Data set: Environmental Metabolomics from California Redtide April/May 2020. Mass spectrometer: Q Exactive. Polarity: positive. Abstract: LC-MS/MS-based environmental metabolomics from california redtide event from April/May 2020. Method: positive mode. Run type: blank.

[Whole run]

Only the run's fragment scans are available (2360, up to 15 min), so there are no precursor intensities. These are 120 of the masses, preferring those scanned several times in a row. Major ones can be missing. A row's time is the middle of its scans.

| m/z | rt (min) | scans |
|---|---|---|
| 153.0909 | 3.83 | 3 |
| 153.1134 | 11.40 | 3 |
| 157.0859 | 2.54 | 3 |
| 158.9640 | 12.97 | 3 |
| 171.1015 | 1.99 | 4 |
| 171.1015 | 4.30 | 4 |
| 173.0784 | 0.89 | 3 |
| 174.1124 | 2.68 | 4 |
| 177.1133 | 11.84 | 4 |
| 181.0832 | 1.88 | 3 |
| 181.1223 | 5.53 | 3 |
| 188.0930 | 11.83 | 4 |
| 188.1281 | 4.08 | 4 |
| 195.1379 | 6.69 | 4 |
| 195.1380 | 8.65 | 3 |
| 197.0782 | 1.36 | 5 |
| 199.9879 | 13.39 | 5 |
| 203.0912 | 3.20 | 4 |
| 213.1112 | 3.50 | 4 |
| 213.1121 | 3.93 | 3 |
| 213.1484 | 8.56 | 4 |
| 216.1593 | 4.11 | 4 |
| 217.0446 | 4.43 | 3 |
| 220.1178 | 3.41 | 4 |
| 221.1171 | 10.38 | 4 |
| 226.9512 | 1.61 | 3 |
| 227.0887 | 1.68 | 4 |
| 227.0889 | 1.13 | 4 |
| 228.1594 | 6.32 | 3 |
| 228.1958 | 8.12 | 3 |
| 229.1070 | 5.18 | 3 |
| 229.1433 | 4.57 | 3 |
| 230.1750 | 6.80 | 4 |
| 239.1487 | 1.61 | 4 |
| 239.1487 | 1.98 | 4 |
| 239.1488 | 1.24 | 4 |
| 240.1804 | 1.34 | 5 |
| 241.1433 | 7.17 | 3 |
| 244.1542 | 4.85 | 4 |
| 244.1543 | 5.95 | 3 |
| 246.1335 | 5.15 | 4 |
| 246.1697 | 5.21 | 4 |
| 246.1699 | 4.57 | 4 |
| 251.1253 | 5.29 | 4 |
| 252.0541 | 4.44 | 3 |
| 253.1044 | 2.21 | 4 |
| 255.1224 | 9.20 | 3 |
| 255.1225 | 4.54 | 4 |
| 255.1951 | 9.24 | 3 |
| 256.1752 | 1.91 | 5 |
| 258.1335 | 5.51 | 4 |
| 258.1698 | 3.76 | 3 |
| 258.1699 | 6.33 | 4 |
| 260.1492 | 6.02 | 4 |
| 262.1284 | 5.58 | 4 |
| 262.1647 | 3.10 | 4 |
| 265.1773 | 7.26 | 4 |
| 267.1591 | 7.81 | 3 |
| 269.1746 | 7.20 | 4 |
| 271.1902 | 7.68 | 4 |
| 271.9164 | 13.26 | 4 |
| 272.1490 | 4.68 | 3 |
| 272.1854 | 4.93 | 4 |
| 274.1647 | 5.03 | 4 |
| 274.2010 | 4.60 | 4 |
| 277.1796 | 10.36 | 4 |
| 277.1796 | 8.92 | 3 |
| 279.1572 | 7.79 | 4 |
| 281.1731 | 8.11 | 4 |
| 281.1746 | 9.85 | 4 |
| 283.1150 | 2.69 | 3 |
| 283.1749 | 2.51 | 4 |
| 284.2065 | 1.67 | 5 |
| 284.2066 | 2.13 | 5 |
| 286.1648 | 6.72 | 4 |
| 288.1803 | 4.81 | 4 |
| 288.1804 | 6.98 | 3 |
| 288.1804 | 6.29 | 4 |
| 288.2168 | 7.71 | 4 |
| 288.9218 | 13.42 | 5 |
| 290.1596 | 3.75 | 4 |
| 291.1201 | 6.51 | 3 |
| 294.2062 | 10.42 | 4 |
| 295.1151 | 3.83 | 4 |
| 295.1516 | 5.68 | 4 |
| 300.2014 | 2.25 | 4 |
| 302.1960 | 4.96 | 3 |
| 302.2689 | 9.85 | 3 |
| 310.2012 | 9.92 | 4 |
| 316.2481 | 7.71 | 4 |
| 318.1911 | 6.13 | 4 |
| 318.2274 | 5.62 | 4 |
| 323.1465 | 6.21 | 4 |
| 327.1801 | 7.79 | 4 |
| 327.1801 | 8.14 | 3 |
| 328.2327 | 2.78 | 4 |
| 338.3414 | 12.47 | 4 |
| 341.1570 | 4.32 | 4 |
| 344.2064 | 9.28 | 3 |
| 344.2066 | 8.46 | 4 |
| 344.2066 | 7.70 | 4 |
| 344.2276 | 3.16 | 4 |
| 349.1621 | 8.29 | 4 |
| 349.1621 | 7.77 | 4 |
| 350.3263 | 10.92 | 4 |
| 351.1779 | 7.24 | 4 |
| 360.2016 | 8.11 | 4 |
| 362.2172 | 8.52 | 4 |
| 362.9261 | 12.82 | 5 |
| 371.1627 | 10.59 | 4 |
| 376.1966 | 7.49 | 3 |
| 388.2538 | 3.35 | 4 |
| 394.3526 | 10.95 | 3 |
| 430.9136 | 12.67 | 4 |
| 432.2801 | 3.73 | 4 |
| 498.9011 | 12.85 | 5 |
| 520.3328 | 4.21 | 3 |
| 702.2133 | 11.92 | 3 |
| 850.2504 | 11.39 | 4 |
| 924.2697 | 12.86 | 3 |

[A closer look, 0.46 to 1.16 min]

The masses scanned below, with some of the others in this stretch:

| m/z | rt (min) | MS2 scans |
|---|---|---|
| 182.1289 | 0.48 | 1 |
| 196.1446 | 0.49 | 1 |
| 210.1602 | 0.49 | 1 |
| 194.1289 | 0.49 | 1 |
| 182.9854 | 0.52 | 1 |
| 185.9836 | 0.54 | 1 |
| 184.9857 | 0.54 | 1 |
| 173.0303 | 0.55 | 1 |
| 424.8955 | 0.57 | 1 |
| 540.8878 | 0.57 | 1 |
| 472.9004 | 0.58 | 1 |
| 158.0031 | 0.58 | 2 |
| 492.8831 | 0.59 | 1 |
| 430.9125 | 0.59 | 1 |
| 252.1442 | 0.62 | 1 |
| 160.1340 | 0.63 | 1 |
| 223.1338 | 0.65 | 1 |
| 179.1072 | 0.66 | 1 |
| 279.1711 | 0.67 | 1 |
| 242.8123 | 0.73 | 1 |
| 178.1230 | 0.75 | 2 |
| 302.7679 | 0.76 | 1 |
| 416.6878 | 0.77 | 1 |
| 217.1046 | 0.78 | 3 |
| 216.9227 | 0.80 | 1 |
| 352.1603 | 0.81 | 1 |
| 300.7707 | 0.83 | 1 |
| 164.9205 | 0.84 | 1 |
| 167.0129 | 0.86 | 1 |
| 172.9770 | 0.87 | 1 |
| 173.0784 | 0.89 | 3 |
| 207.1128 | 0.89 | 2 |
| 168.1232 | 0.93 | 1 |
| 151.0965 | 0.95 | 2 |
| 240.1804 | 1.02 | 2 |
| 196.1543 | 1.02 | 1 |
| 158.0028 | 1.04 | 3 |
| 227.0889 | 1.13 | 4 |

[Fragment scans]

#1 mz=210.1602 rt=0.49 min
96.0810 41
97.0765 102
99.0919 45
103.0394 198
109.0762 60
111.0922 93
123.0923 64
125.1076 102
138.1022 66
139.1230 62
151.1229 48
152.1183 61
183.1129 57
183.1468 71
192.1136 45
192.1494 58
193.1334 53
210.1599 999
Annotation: Neutral losses: NH3 to 193.1334, H2O to 192.1494. Composition C11H20N3O+; not identified further. Another ion of the same compound would help confirm this. Estimated probability 0.93.

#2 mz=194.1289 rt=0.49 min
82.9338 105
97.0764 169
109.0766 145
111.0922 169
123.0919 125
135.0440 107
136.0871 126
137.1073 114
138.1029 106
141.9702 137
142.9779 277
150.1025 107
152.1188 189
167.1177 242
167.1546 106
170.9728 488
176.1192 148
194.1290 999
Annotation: Neutral losses: H2O to 176.1192, HCN to 167.1177, C2H2O to 152.1188. Ion formula probably C10H16N3O+. The call may need more than this one scan. Estimated probability 0.73.

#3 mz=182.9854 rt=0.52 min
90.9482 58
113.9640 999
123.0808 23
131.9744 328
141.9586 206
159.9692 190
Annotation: Reads as inorganic or metal-containing ion. Estimated probability 0.80.

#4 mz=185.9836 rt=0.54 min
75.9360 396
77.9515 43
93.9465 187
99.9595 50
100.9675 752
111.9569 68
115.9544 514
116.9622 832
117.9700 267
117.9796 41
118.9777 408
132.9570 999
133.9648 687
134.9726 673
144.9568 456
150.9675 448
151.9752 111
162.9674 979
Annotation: Reads as inorganic or metal-containing ion. Estimated probability 0.80.

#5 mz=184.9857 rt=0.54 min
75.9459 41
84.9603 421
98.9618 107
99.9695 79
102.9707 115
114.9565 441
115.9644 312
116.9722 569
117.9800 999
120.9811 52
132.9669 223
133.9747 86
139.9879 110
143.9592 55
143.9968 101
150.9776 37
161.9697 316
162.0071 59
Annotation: Reads as inorganic or metal-containing ion. Estimated probability 0.80.

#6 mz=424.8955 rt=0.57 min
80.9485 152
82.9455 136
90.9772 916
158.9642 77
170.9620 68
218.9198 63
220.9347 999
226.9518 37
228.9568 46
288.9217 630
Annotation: Reads as inorganic or metal-containing ion. Estimated probability 0.80.

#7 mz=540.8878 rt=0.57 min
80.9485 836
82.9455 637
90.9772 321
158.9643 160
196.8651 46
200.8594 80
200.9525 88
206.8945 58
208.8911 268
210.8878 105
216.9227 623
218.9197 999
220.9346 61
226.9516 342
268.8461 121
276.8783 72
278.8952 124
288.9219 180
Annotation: Reads as inorganic or metal-containing ion. Estimated probability 0.80.

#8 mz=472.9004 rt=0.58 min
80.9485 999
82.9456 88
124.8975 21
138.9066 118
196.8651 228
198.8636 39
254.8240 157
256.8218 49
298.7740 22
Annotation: Reads as inorganic or metal-containing ion. Estimated probability 0.80.

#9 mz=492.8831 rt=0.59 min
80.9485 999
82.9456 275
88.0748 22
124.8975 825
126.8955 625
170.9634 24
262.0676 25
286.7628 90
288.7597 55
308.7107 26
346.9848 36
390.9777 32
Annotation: Reads as inorganic or metal-containing ion. Estimated probability 0.80.

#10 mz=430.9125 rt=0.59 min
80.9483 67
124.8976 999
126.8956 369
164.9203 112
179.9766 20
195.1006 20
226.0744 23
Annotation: Reads as salt cluster ion. Estimated probability 0.80.

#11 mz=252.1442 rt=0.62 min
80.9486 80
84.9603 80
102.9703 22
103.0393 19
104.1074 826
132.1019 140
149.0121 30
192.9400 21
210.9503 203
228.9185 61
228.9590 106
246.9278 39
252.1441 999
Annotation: Likely formula C10H22NO6 ([M]+, ion C10H22NO6+). A better scan would help confirm this. Estimated probability 0.74.
Chance of each structure for C10H22NO6 [M]+:
0.14 C[N+](C)(C)CCOC(=O)C(O)C(O)C(O)CO (in silico)
0.86 not listed

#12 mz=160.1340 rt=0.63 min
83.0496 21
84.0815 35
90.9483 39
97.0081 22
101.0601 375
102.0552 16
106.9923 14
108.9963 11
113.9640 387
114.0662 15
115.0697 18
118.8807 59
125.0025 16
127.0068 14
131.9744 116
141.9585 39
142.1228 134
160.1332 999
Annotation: Neutral losses: C3H9N to 101.0601. Ion formula probably C8H18NO2+.

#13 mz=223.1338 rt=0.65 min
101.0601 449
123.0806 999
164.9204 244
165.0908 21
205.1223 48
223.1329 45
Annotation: Likely formula C13H18O3 ([M+H]+, ion C13H19O3+). Estimated probability 0.89.

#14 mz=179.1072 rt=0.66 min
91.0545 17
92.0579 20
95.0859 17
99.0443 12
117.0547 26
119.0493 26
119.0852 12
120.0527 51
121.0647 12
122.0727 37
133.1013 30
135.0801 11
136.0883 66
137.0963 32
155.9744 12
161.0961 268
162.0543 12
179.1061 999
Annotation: Neutral losses: H2O to 161.0961, CH2O2 to 133.1013. Likely formula C11H14O2 ([M+H]+, ion C11H15O2+). Estimated probability 0.86.

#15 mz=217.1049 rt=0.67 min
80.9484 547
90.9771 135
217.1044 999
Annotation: Reads as inorganic or metal-containing ion. A better scan would help confirm this. Estimated probability 0.77.

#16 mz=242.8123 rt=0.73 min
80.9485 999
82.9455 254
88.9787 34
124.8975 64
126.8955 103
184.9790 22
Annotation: Reads as inorganic or metal-containing ion. Estimated probability 0.80.

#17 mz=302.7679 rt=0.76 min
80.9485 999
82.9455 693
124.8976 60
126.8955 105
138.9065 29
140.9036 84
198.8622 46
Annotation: Reads as inorganic or metal-containing ion. Estimated probability 0.80.

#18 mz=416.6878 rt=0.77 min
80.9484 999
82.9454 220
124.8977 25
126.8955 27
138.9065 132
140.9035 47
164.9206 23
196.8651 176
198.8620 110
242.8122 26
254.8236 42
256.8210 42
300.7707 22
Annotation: Reads as inorganic or metal-containing ion. Estimated probability 0.80.

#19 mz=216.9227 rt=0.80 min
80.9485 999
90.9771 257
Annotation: Likely salt cluster ion: C2O2ClF3Na3+. A better scan would help confirm this. Estimated probability 0.95.

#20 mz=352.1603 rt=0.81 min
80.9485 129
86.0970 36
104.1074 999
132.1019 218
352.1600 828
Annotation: By mass alone: 132.1019 C6H14NO2+, 104.1074 C5H14NO+. Formula candidates: C14H26NO9+ 0.80. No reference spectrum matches.

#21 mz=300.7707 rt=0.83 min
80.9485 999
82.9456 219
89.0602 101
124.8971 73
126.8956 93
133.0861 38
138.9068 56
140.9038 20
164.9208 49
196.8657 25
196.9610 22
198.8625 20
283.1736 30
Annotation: Reads as inorganic or metal-containing ion. Estimated probability 0.80.

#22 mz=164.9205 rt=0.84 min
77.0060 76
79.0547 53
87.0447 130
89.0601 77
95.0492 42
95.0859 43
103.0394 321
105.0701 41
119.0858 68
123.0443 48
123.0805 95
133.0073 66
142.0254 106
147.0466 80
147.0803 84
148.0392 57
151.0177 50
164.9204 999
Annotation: No formula scored well. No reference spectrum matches.

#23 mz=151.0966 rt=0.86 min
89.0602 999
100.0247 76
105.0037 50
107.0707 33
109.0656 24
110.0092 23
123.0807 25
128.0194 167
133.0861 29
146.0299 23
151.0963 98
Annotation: Likely Triethylene glycol, OCCOCCOCCO (C6H14O4, [M+H]+). Estimated probability 0.80.
Chance of each structure for C6H14O4 [M+H]+:
0.80 Triethylene glycol, OCCOCCOCCO
0.20 not listed

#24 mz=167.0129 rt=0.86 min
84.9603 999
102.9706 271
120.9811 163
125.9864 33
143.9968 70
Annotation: Reads as inorganic or metal-containing ion. Estimated probability 0.80.

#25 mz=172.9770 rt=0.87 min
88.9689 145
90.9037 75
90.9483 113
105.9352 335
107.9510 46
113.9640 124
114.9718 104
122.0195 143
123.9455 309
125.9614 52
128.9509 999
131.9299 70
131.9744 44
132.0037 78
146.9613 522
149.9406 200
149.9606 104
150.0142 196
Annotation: Reads as inorganic or metal-containing ion. Estimated probability 0.80.

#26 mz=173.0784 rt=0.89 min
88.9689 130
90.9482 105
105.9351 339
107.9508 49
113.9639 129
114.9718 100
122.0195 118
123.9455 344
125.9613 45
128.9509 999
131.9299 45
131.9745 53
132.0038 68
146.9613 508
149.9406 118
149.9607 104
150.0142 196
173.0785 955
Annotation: Comes out with scan 23, and the two masses fit one molecule, C6H14O4, as [M+H]+ there and [M+Na]+ here. That would make the ion C6H14NaO4+.

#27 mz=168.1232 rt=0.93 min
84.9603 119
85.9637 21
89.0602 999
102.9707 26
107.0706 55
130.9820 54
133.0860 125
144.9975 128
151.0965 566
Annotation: Appears at about the same time as scan 23, and the two masses fit one molecule, C6H14O4, as [M+H]+ there and [M+NH4]+ here. Neutral losses: NH3 to 151.0965, H2O + NH3 to 133.0860. Likely Triethylene glycol, OCCOCCOCCO (C6H14O4, [M+NH4]+). Estimated probability 0.81.
Chance of each structure for C6H14O4 [M+NH4]+:
0.81 Triethylene glycol, OCCOCCOCCO
0.19 not listed

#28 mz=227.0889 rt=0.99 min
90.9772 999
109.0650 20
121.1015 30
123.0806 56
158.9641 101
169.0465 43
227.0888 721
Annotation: Ion formula probably C9H16NaO5+. Much of the strong signal is not assigned to this ion.

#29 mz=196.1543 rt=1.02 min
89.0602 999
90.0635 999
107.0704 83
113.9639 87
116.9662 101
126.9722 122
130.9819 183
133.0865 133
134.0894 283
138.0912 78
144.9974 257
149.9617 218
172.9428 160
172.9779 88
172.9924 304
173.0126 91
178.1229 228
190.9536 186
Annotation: Ion formula probably C8H22NO4+. The call may need more than this one scan. Much of the strong signal is not assigned to this ion.

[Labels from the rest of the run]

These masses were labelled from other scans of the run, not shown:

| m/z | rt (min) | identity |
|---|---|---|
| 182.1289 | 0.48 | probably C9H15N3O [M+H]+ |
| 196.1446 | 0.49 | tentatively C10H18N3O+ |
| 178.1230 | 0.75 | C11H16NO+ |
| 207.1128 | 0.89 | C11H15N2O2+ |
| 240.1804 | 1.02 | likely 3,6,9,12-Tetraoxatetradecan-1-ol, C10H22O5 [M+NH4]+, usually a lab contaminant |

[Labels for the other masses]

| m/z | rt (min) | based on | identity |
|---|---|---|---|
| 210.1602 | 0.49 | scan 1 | probably C11H20N3O+ |
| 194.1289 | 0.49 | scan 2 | tentatively C10H16N3O+ |
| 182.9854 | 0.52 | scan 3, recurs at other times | probably an inorganic or metal-containing ion (perhaps background, or a peak's tail) |
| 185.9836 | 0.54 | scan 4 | probably an inorganic or metal-containing ion |
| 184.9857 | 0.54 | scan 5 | probably an inorganic or metal-containing ion |
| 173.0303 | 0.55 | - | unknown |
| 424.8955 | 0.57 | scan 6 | probably an inorganic or metal-containing ion |
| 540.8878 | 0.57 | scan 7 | probably an inorganic or metal-containing ion |
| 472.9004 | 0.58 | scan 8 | probably an inorganic or metal-containing ion |
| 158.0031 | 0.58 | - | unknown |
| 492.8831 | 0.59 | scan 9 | probably an inorganic or metal-containing ion |
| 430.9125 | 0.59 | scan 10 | probably a salt cluster ion |
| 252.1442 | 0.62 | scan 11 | probably C10H22NO6 [M]+ |
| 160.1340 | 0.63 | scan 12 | tentatively C8H18NO2+ |
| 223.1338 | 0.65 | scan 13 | probably C13H18O3 [M+H]+ |
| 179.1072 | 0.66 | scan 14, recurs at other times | probably C11H14O2 [M+H]+ (perhaps background, or a peak's tail) |
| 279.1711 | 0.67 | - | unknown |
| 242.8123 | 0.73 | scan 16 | probably an inorganic or metal-containing ion |
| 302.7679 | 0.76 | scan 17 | probably an inorganic or metal-containing ion |
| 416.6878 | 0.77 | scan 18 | probably an inorganic or metal-containing ion |
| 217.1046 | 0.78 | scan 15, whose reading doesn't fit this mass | unknown |
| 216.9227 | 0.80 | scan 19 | probably a salt cluster ion |
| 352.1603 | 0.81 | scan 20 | unknown |
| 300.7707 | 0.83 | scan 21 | probably an inorganic or metal-containing ion |
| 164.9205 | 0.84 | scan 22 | unknown |
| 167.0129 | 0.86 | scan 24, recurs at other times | probably an inorganic or metal-containing ion (perhaps background, or a peak's tail) |
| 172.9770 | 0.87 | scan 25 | probably an inorganic or metal-containing ion |
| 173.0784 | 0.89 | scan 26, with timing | probably [M+Na]+ of the molecule that gives 151.0965 (likely Triethylene glycol), usually a lab contaminant |
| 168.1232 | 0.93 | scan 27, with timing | probably [M+NH4]+ of the molecule that gives 151.0965 (likely Triethylene glycol), usually a lab contaminant |
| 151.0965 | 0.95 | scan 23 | likely Triethylene glycol, C6H14O4 [M+H]+, usually a lab contaminant |
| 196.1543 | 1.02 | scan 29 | tentatively C8H22NO4+ (the spectrum may be mixed) |
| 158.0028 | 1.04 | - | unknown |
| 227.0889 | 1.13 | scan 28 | tentatively C9H16NaO5+ (the spectrum may be mixed) |

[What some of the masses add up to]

- At 0.95 min, 3 masses probably come from one molecule, likely Triethylene glycol (C6H14O4), usually a lab contaminant: 151.0965 [M+H]+, 173.0784 [M+Na]+ and 168.1232 [M+NH4]+.